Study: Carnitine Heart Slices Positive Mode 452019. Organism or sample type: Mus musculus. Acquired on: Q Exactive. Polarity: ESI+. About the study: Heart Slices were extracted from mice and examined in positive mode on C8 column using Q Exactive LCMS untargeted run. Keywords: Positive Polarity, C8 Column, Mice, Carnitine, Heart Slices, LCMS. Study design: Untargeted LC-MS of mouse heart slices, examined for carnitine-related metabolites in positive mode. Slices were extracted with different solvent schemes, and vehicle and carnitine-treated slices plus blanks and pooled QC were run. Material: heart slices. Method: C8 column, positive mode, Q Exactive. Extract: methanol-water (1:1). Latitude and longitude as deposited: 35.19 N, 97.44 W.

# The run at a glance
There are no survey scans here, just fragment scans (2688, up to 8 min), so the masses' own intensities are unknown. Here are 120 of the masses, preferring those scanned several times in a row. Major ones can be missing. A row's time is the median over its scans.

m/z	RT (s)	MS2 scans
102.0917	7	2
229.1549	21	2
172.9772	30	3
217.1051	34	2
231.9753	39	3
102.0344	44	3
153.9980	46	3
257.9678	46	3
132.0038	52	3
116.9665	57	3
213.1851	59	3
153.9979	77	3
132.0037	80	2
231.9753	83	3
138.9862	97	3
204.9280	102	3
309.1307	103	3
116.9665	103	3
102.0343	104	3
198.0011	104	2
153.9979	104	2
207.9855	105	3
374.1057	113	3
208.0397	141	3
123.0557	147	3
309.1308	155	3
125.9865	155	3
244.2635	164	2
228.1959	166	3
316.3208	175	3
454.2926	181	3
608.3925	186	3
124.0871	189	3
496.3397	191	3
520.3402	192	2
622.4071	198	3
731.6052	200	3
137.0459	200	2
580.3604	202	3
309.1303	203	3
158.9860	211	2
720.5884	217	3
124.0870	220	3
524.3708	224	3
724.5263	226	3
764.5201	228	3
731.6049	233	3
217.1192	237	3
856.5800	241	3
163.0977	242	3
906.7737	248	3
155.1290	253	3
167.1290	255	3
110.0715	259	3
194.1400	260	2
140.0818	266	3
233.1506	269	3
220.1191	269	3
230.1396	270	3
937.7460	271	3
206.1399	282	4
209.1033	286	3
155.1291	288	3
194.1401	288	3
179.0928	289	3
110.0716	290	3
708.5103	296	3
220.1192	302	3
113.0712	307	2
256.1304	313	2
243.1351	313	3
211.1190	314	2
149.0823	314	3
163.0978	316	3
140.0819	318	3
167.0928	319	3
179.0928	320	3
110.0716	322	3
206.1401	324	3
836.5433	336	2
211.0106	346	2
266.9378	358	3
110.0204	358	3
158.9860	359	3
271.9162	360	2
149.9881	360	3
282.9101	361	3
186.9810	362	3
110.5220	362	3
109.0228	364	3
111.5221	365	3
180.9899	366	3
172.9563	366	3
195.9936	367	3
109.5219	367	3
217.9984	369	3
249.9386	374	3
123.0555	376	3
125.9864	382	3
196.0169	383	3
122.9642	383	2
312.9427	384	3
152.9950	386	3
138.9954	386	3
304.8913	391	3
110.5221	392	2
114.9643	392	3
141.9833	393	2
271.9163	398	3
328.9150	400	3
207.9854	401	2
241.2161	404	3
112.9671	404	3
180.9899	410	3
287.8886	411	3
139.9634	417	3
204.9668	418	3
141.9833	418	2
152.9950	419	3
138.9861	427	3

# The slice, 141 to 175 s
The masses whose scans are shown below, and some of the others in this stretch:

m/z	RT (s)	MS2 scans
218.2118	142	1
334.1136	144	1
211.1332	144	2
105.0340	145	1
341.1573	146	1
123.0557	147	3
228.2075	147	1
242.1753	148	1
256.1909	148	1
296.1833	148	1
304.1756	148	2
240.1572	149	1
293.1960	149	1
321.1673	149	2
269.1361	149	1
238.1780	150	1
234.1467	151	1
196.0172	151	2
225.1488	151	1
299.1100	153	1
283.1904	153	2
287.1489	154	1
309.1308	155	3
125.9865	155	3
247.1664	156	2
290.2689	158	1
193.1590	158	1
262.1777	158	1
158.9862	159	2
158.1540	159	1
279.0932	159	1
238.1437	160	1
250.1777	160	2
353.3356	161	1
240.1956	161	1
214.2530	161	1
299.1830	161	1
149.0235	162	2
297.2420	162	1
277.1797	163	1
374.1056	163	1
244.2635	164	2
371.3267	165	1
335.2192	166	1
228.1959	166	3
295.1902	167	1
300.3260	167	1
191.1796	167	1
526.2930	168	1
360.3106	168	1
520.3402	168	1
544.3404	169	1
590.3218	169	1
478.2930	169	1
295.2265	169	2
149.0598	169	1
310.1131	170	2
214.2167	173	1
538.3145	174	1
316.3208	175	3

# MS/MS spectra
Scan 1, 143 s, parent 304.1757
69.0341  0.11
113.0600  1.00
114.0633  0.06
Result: [M+NH4]+ of C14H22O6, probably C=C(C)C(=O)OCCOCCOCCOC(=O)C(=C)C. Class: Carboxylic acids and derivatives.
Peak assignments:
- m/z 69.0341 C4H5O+ (*C(=O)C(=C)C)
- m/z 113.0600 C6H9O2+ (*CCOC(=O)C(=C)C)
Structure candidates for C14H22O6 [M+NH4]+, most likely first:
- C=C(C)C(=O)OCCOCCOCCOC(=O)C(=C)C 0.73
- other 0.27

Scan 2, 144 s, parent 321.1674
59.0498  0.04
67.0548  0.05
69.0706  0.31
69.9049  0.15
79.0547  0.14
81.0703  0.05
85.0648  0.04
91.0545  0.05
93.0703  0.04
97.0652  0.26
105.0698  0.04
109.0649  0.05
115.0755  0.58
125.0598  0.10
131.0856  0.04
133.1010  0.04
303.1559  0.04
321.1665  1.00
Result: Ion formula probably C16H26NaO5+. A better scan would help confirm this.
Peak assignments:
- m/z 59.0498 C3H7O+
- m/z 67.0548 C5H7+
- m/z 69.0706 C5H9+
- m/z 79.0547 C6H7+
- m/z 81.0703 C6H9+
- m/z 85.0648 C5H9O+
- m/z 91.0545 C7H7+
- m/z 93.0703 C7H9+
- m/z 97.0652 C6H9O+
- m/z 105.0698 C8H9+
- m/z 109.0649 C7H9O+
- m/z 115.0755 C6H11O2+
- m/z 125.0598 C7H9O2+
- m/z 131.0856 C10H11+
- m/z 133.1010 C10H13+
- m/z 321.1665 C16H26NaO5+ (precursor)

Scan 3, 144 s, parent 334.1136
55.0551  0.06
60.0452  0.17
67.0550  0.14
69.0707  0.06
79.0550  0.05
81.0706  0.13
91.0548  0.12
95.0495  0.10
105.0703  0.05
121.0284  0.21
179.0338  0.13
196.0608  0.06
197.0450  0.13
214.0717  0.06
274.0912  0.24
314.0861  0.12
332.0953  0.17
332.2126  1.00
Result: Ion formula probably C13H20NO9+.

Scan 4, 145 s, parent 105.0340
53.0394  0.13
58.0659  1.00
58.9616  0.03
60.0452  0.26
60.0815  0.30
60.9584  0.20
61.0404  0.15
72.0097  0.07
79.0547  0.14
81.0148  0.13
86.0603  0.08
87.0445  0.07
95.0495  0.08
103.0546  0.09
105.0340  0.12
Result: Ion formula C7H5O+; adduct and structure open. Possibly formed in the source.

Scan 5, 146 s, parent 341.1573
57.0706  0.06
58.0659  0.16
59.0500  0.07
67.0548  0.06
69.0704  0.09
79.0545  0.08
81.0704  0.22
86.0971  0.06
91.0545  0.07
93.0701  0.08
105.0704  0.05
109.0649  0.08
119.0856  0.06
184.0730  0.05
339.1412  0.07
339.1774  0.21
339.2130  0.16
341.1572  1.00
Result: Small ions: 119.0856 C9H11+, 105.0704 C8H9+, 93.0701 C7H9+, 91.0545 C7H7+, 86.0971 C5H12N+, 81.0704 C6H9+, 79.0545 C6H7+, 69.0704 C5H9+, 67.0548 C5H7+, 59.0500 C3H7O+, 58.0659 C3H8N+, 57.0706 C4H9+. Possible markers: 91.0545 (benzyl or tropylium).

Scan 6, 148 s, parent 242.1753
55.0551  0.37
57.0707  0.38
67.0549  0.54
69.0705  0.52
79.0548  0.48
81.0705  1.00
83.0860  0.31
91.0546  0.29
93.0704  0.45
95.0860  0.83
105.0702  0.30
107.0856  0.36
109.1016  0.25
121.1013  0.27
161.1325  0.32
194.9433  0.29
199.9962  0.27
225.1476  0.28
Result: Ion C13H24NO3+, likely [M+NH4]+ of C13H20O3; structure open.
Peak assignments:
- m/z 55.0551 C4H7+
- m/z 57.0707 C4H9+
- m/z 67.0549 C5H7+
- m/z 69.0705 C5H9+
- m/z 79.0548 C6H7+
- m/z 81.0705 C6H9+
- m/z 83.0860 C6H11+
- m/z 91.0546 C7H7+
- m/z 93.0704 C7H9+
- m/z 95.0860 C7H11+
- m/z 105.0702 C8H9+
- m/z 107.0856 C8H11+
- m/z 109.1016 C8H13+
- m/z 121.1013 C9H13+
- m/z 161.1325 C12H17+

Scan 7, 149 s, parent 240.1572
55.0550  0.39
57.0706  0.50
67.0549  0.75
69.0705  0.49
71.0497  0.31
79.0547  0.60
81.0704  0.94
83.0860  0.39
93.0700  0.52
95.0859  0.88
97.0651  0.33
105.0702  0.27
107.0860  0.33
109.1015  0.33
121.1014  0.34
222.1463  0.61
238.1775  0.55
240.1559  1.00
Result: Losses from the precursor: H2O to 222.1463. Small ions: 83.0860 C6H11+, 71.0497 C4H7O+, 69.0705 C5H9+, 57.0706 C4H9+, 55.0550 C4H7+. Candidate ion formulas, none certain: C11H23NNaO3+, score 0.21.

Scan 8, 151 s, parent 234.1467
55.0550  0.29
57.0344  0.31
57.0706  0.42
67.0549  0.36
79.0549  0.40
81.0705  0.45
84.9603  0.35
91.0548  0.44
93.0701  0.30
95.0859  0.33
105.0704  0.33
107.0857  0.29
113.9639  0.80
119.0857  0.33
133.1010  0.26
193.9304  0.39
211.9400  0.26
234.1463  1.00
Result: Ion formula probably C12H21NNaO2+. This ion alone may not settle the call.
Peak assignments:
- m/z 55.0550 C4H7+
- m/z 57.0344 C3H5O+
- m/z 57.0706 C4H9+
- m/z 67.0549 C5H7+
- m/z 79.0549 C6H7+
- m/z 81.0705 C6H9+
- m/z 91.0548 C7H7+
- m/z 93.0701 C7H9+
- m/z 95.0859 C7H11+
- m/z 105.0704 C8H9+
- m/z 107.0857 C8H11+
- m/z 119.0857 C9H11+
- m/z 133.1010 C10H13+
- m/z 234.1463 C12H21NNaO2+ (precursor)

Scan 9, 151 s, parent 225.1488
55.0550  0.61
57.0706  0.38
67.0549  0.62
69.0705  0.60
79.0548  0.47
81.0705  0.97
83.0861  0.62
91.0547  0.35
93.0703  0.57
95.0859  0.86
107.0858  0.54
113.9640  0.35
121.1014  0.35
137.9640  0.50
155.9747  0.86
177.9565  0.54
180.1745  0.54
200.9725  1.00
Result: Elutes with scan 6, and the two masses fit one molecule, C13H20O3, as [M+NH4]+ there and [M+H]+ here. The ion is then C13H21O3+.
Peak assignments:
- m/z 55.0550 C4H7+
- m/z 57.0706 C4H9+
- m/z 67.0549 C5H7+
- m/z 69.0705 C5H9+
- m/z 79.0548 C6H7+
- m/z 81.0705 C6H9+
- m/z 83.0861 C6H11+
- m/z 91.0547 C7H7+
- m/z 93.0703 C7H9+
- m/z 95.0859 C7H11+
- m/z 107.0858 C8H11+
- m/z 121.1014 C9H13+

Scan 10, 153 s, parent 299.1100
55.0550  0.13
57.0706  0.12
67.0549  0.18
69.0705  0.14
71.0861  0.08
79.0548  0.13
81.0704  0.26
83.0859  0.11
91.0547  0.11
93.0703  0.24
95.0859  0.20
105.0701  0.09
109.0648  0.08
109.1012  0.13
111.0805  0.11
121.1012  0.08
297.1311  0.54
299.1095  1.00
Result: Small ions: 121.1012 C9H13+, 109.1012 C8H13+, 105.0701 C8H9+, 95.0859 C7H11+, 93.0703 C7H9+, 91.0547 C7H7+, 83.0859 C6H11+, 81.0704 C6H9+, 79.0548 C6H7+, 71.0861 C5H11+, 69.0705 C5H9+, 67.0549 C5H7+, 57.0706 C4H9+, 55.0550 C4H7+. Possible markers: 91.0547 (benzyl or tropylium).

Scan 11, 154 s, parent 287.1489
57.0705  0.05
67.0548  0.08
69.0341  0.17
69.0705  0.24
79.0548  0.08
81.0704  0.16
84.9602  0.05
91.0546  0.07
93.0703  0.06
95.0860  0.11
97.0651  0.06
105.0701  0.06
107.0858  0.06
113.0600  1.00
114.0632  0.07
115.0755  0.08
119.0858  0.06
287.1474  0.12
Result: [M+H]+ of C14H22O6; a weak lead is C=C(C)C(=O)OCCOCCOCCOC(=O)C(=C)C or something close to it.
Peak assignments:
- m/z 57.0705 C4H9+
- m/z 67.0548 C5H7+
- m/z 69.0341 C4H5O+
- m/z 69.0705 C5H9+
- m/z 79.0548 C6H7+
- m/z 81.0704 C6H9+
- m/z 91.0546 C7H7+
- m/z 93.0703 C7H9+
- m/z 95.0860 C7H11+
- m/z 97.0651 C6H9O+
- m/z 105.0701 C8H9+
- m/z 107.0858 C8H11+
- m/z 113.0600 C6H9O2+
- m/z 115.0755 C6H11O2+
- m/z 119.0858 C9H11+
- m/z 287.1474 C14H23O6+ (precursor)
Structure candidates for C14H22O6 [M+H]+, most likely first:
- C=C(C)C(=O)OCCOCCOCCOC(=O)C(=C)C 0.39
- other 0.61

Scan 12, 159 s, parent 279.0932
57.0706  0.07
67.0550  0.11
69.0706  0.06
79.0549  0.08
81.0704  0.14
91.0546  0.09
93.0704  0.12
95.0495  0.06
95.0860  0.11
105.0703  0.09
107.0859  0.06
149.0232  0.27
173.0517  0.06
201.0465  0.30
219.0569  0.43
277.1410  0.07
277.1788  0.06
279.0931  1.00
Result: Ion formula probably C18H16OP+.

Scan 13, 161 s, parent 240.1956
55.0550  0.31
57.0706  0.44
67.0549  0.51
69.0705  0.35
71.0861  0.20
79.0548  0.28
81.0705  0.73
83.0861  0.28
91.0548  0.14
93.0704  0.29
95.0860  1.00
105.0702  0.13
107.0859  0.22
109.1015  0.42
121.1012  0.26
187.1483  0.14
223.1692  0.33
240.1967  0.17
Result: Ion formula C14H26NO2+; adduct and structure open.
Peak assignments:
- m/z 55.0550 C4H7+
- m/z 57.0706 C4H9+
- m/z 67.0549 C5H7+
- m/z 69.0705 C5H9+
- m/z 71.0861 C5H11+
- m/z 79.0548 C6H7+
- m/z 81.0705 C6H9+
- m/z 83.0861 C6H11+
- m/z 91.0548 C7H7+
- m/z 93.0704 C7H9+
- m/z 95.0860 C7H11+
- m/z 105.0702 C8H9+
- m/z 107.0859 C8H11+
- m/z 109.1015 C8H13+
- m/z 121.1012 C9H13+
- m/z 187.1483 C14H19+
- m/z 223.1692 C14H23O2+
- m/z 240.1967 C14H26NO2+ (precursor)

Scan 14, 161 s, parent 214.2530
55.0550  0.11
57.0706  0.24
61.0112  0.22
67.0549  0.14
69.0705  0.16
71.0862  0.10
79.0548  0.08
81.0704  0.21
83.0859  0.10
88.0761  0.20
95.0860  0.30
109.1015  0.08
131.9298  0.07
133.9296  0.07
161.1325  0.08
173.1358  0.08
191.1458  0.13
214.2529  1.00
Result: Ion C14H32N+, likely [M+NH4]+ of C14H28; structure open.

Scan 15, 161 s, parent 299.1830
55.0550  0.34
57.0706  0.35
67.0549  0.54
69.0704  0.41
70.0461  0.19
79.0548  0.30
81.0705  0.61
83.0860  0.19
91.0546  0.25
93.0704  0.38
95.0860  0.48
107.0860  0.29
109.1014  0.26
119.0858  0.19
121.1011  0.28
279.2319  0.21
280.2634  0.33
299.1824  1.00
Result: Ion formula probably C14H28NaO5+.
Peak assignments:
- m/z 55.0550 C4H7+
- m/z 57.0706 C4H9+
- m/z 67.0549 C5H7+
- m/z 69.0704 C5H9+
- m/z 79.0548 C6H7+
- m/z 81.0705 C6H9+
- m/z 83.0860 C6H11+
- m/z 91.0546 C7H7+
- m/z 93.0704 C7H9+
- m/z 95.0860 C7H11+
- m/z 107.0860 C8H11+
- m/z 109.1014 C8H13+
- m/z 119.0858 C9H11+
- m/z 121.1011 C9H13+
- m/z 299.1824 C14H28NaO5+ (precursor)

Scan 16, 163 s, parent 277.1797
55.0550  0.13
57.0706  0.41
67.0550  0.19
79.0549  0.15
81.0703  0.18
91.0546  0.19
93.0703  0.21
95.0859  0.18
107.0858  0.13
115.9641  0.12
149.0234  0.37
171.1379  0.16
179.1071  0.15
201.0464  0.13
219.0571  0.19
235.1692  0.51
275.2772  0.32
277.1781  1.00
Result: Losses from the precursor: C2H2O to 235.1692. Candidate ion formulas, none certain: C17H25O3+, score 0.68. If C17H25O3+: peaks explained: 235.1692 C15H23O2+, 179.1071 C11H15O2+, 171.1379 C10H19O2+, 149.0234 C8H5O3+, 107.0858 C8H11+, 95.0859 C7H11+, 93.0703 C7H9+, 91.0546 C7H7+, 81.0703 C6H9+, 79.0549 C6H7+, 67.0550 C5H7+, 57.0706 C4H9+, 55.0550 C4H7+.

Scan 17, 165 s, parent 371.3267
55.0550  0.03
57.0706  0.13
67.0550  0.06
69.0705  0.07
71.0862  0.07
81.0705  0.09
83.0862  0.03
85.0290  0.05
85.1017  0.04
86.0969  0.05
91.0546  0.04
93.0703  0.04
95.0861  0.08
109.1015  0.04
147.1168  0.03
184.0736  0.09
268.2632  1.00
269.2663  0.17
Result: C21H43N2O3, [M]+: Myristamidopropyl betaine or an isomer (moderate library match). CCCCCCCCCCCCCC(=O)NCCC[N+](C)(C)CC(=O)O The spectrum does not place double bonds or branches.
Peak assignments:
- m/z 55.0550 C4H7+
- m/z 57.0706 C4H9+
- m/z 67.0550 C5H7+
- m/z 69.0705 C5H9+
- m/z 71.0862 C5H11+
- m/z 81.0705 C6H9+
- m/z 83.0862 C6H11+
- m/z 85.1017 C6H13+
- m/z 95.0861 C7H11+
- m/z 109.1015 C8H13+
- m/z 268.2632 C17H34NO+

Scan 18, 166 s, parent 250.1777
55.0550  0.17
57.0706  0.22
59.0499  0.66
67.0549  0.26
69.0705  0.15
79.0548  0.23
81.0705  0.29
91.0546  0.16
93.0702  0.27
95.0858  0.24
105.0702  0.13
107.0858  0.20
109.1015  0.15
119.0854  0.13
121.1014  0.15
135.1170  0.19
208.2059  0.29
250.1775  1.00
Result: Ion formula C13H25NNaO2+; adduct and structure open. This ion alone may not settle the call.
Peak assignments:
- m/z 55.0550 C4H7+
- m/z 57.0706 C4H9+
- m/z 59.0499 C3H7O+
- m/z 67.0549 C5H7+
- m/z 69.0705 C5H9+
- m/z 79.0548 C6H7+
- m/z 81.0705 C6H9+
- m/z 91.0546 C7H7+
- m/z 93.0702 C7H9+
- m/z 95.0858 C7H11+
- m/z 105.0702 C8H9+
- m/z 107.0858 C8H11+
- m/z 109.1015 C8H13+
- m/z 119.0854 C9H11+
- m/z 121.1014 C9H13+
- m/z 135.1170 C10H15+
- m/z 250.1775 C13H25NNaO2+ (precursor)

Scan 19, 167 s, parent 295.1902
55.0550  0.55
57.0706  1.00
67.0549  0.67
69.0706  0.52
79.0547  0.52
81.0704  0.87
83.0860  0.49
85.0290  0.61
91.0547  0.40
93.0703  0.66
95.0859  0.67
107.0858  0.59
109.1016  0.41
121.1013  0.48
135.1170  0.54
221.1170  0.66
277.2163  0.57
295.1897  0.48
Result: Ion formula C17H27O4+; adduct and structure open.
Peak assignments:
- m/z 55.0550 C4H7+
- m/z 57.0706 C4H9+
- m/z 67.0549 C5H7+
- m/z 69.0706 C5H9+
- m/z 79.0547 C6H7+
- m/z 81.0704 C6H9+
- m/z 83.0860 C6H11+
- m/z 85.0290 C4H5O2+
- m/z 91.0547 C7H7+
- m/z 93.0703 C7H9+
- m/z 95.0859 C7H11+
- m/z 107.0858 C8H11+
- m/z 109.1016 C8H13+
- m/z 121.1013 C9H13+
- m/z 135.1170 C10H15+
- m/z 221.1170 C13H17O3+
- m/z 295.1897 C17H27O4+ (precursor)
Structure candidates for C17H26O4 [M+H]+, most likely first:
- C=CCOC(=O)CCC(=O)OC(C)(C=C)CCC=C(C)C 0.06
- 2-oxo-2-(3,7,11-trimethyldodeca-2,6,10-trienoxy)acetic acid, CC(C)=CCCC(C)=CCCC(C)=CCOC(=O)C(=O)O 0.04
- other 0.90

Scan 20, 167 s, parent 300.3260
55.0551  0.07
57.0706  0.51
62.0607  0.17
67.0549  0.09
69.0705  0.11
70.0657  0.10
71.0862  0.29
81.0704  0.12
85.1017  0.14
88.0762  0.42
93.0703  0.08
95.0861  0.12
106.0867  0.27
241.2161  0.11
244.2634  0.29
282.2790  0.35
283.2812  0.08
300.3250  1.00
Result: Losses from the precursor: C4H8 to 244.2634. Small ions: 95.0861 C7H11+, 93.0703 C7H9+, 88.0762 C4H10NO+, 85.1017 C6H13+, 81.0704 C6H9+, 71.0862 C5H11+, 70.0657 C4H8N+, 69.0705 C5H9+, 67.0549 C5H7+, 62.0607 C2H8NO+, 57.0706 C4H9+, 55.0551 C4H7+. Possible markers: 70.0657 (proline immonium).

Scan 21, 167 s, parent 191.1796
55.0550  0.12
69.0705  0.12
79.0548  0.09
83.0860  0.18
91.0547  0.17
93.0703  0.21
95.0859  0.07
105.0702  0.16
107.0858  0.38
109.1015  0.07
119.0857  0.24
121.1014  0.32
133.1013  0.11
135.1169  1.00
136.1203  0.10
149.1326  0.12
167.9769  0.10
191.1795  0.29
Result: Ion formula C14H23+; adduct and structure open.
Peak assignments:
- m/z 55.0550 C4H7+
- m/z 69.0705 C5H9+
- m/z 79.0548 C6H7+
- m/z 83.0860 C6H11+
- m/z 91.0547 C7H7+
- m/z 93.0703 C7H9+
- m/z 95.0859 C7H11+
- m/z 105.0702 C8H9+
- m/z 107.0858 C8H11+
- m/z 109.1015 C8H13+
- m/z 119.0857 C9H11+
- m/z 121.1014 C9H13+
- m/z 133.1013 C10H13+
- m/z 135.1169 C10H15+
- m/z 149.1326 C11H17+
- m/z 191.1795 C14H23+ (precursor)

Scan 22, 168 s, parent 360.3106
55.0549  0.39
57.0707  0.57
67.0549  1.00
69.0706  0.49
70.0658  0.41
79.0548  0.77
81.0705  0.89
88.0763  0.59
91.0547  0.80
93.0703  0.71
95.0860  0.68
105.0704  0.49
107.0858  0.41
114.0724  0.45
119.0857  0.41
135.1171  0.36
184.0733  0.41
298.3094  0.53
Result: Candidate ion formulas, none certain: C20H42NO4+, score 0.83. If C20H42NO4+: fragments: 135.1171 C10H15+, 119.0857 C9H11+, 107.0858 C8H11+, 105.0704 C8H9+, 95.0860 C7H11+, 93.0703 C7H9+, 91.0547 C7H7+, 81.0705 C6H9+, 79.0548 C6H7+, 69.0706 C5H9+, 67.0549 C5H7+, 57.0707 C4H9+, 55.0549 C4H7+.

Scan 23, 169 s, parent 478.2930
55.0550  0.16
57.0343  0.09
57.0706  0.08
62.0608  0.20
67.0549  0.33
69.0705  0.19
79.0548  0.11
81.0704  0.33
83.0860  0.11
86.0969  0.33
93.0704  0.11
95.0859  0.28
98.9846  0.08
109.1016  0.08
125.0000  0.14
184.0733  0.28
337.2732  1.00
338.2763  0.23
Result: Ion formula probably C23H45NO7P+.
Peak assignments:
- m/z 55.0550 C4H7+
- m/z 57.0343 C3H5O+
- m/z 57.0706 C4H9+
- m/z 62.0608 C2H8NO+
- m/z 67.0549 C5H7+
- m/z 69.0705 C5H9+
- m/z 79.0548 C6H7+
- m/z 81.0704 C6H9+
- m/z 83.0860 C6H11+
- m/z 86.0969 C5H12N+
- m/z 93.0704 C7H9+
- m/z 95.0859 C7H11+
- m/z 98.9846 H4O4P+
- m/z 109.1016 C8H13+
- m/z 125.0000 C2H6O4P+
- m/z 184.0733 C5H15NO4P+
- m/z 337.2732 C21H37O3+

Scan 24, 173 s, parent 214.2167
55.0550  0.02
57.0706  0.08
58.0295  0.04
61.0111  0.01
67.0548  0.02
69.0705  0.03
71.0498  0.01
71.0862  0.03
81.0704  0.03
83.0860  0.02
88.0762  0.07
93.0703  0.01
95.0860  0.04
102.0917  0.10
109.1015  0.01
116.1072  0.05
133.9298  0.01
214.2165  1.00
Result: [M+H]+ of C13H27NO; a weak lead is N-methyldodecanamide, CCCCCCCCCCCC(=O)NC or something close to it.
Peak assignments:
- m/z 55.0550 C4H7+
- m/z 57.0706 C4H9+
- m/z 58.0295 C2H4NO+
- m/z 67.0548 C5H7+
- m/z 69.0705 C5H9+
- m/z 71.0498 C4H7O+
- m/z 71.0862 C5H11+
- m/z 81.0704 C6H9+
- m/z 83.0860 C6H11+
- m/z 88.0762 C4H10NO+
- m/z 93.0703 C7H9+
- m/z 95.0860 C7H11+
- m/z 102.0917 C5H12NO+
- m/z 109.1015 C8H13+
- m/z 116.1072 C6H14NO+
- m/z 214.2165 C13H28NO+ (precursor)

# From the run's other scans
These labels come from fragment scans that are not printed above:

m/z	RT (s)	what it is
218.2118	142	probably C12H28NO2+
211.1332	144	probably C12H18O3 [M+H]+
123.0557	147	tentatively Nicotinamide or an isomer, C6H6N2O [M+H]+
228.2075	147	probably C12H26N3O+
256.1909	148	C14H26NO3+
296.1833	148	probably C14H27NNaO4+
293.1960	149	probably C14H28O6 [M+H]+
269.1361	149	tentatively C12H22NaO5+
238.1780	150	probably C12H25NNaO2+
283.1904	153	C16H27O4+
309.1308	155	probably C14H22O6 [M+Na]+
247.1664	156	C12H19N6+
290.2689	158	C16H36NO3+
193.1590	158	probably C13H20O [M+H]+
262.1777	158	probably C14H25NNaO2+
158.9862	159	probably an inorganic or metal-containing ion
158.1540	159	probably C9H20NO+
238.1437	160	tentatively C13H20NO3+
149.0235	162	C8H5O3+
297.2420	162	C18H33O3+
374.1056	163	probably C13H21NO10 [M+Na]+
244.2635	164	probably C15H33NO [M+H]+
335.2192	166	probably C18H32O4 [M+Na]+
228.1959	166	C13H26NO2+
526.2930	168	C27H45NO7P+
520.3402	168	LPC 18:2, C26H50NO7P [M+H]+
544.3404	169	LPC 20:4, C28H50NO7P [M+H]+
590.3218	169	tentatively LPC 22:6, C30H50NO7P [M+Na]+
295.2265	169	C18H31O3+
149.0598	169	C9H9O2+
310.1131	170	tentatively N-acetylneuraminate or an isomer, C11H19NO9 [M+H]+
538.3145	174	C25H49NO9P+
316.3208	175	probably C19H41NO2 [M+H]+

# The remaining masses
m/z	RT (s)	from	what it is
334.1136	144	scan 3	tentatively C13H20NO9+
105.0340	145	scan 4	probably C7H5O+
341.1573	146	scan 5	no label
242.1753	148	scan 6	probably C13H20O3 [M+NH4]+
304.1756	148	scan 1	likely C=C(C)C(=O)OCCOCCOCCOC(=O)C(=C)C, C14H22O6 [M+NH4]+, usually a lab contaminant
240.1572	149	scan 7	no label
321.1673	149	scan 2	tentatively C16H26NaO5+
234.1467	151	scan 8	tentatively C12H21NNaO2+
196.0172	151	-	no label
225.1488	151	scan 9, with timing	probably [M+H]+ of the molecule that gives 242.1753 (C13H20O3)
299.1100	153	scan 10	no label
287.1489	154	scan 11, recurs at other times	tentatively C=C(C)C(=O)OCCOCCOCCOC(=O)C(=C)C or an isomer, C14H22O6 [M+H]+, usually a lab contaminant (perhaps background, or a peak's tail)
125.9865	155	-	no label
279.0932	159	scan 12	tentatively C18H16OP+
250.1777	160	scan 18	probably C13H25NNaO2+
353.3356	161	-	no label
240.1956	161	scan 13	C14H26NO2+
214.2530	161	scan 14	probably C14H28 [M+NH4]+
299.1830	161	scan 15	tentatively C14H28NaO5+
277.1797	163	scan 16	no label
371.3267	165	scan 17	tentatively Myristamidopropyl betaine or an isomer, C21H43N2O3 [M]+, usually a lab contaminant
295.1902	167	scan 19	C17H27O4+
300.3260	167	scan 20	no label
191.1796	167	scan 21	C14H23+
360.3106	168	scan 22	no label
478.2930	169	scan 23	tentatively C23H45NO7P+
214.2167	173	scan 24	tentatively N-methyldodecanamide or an isomer, C13H27NO [M+H]+

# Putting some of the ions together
- At 148 s, 2 masses probably come from one molecule, C13H20O3: 242.1753 [M+NH4]+ and 225.1488 [M+H]+.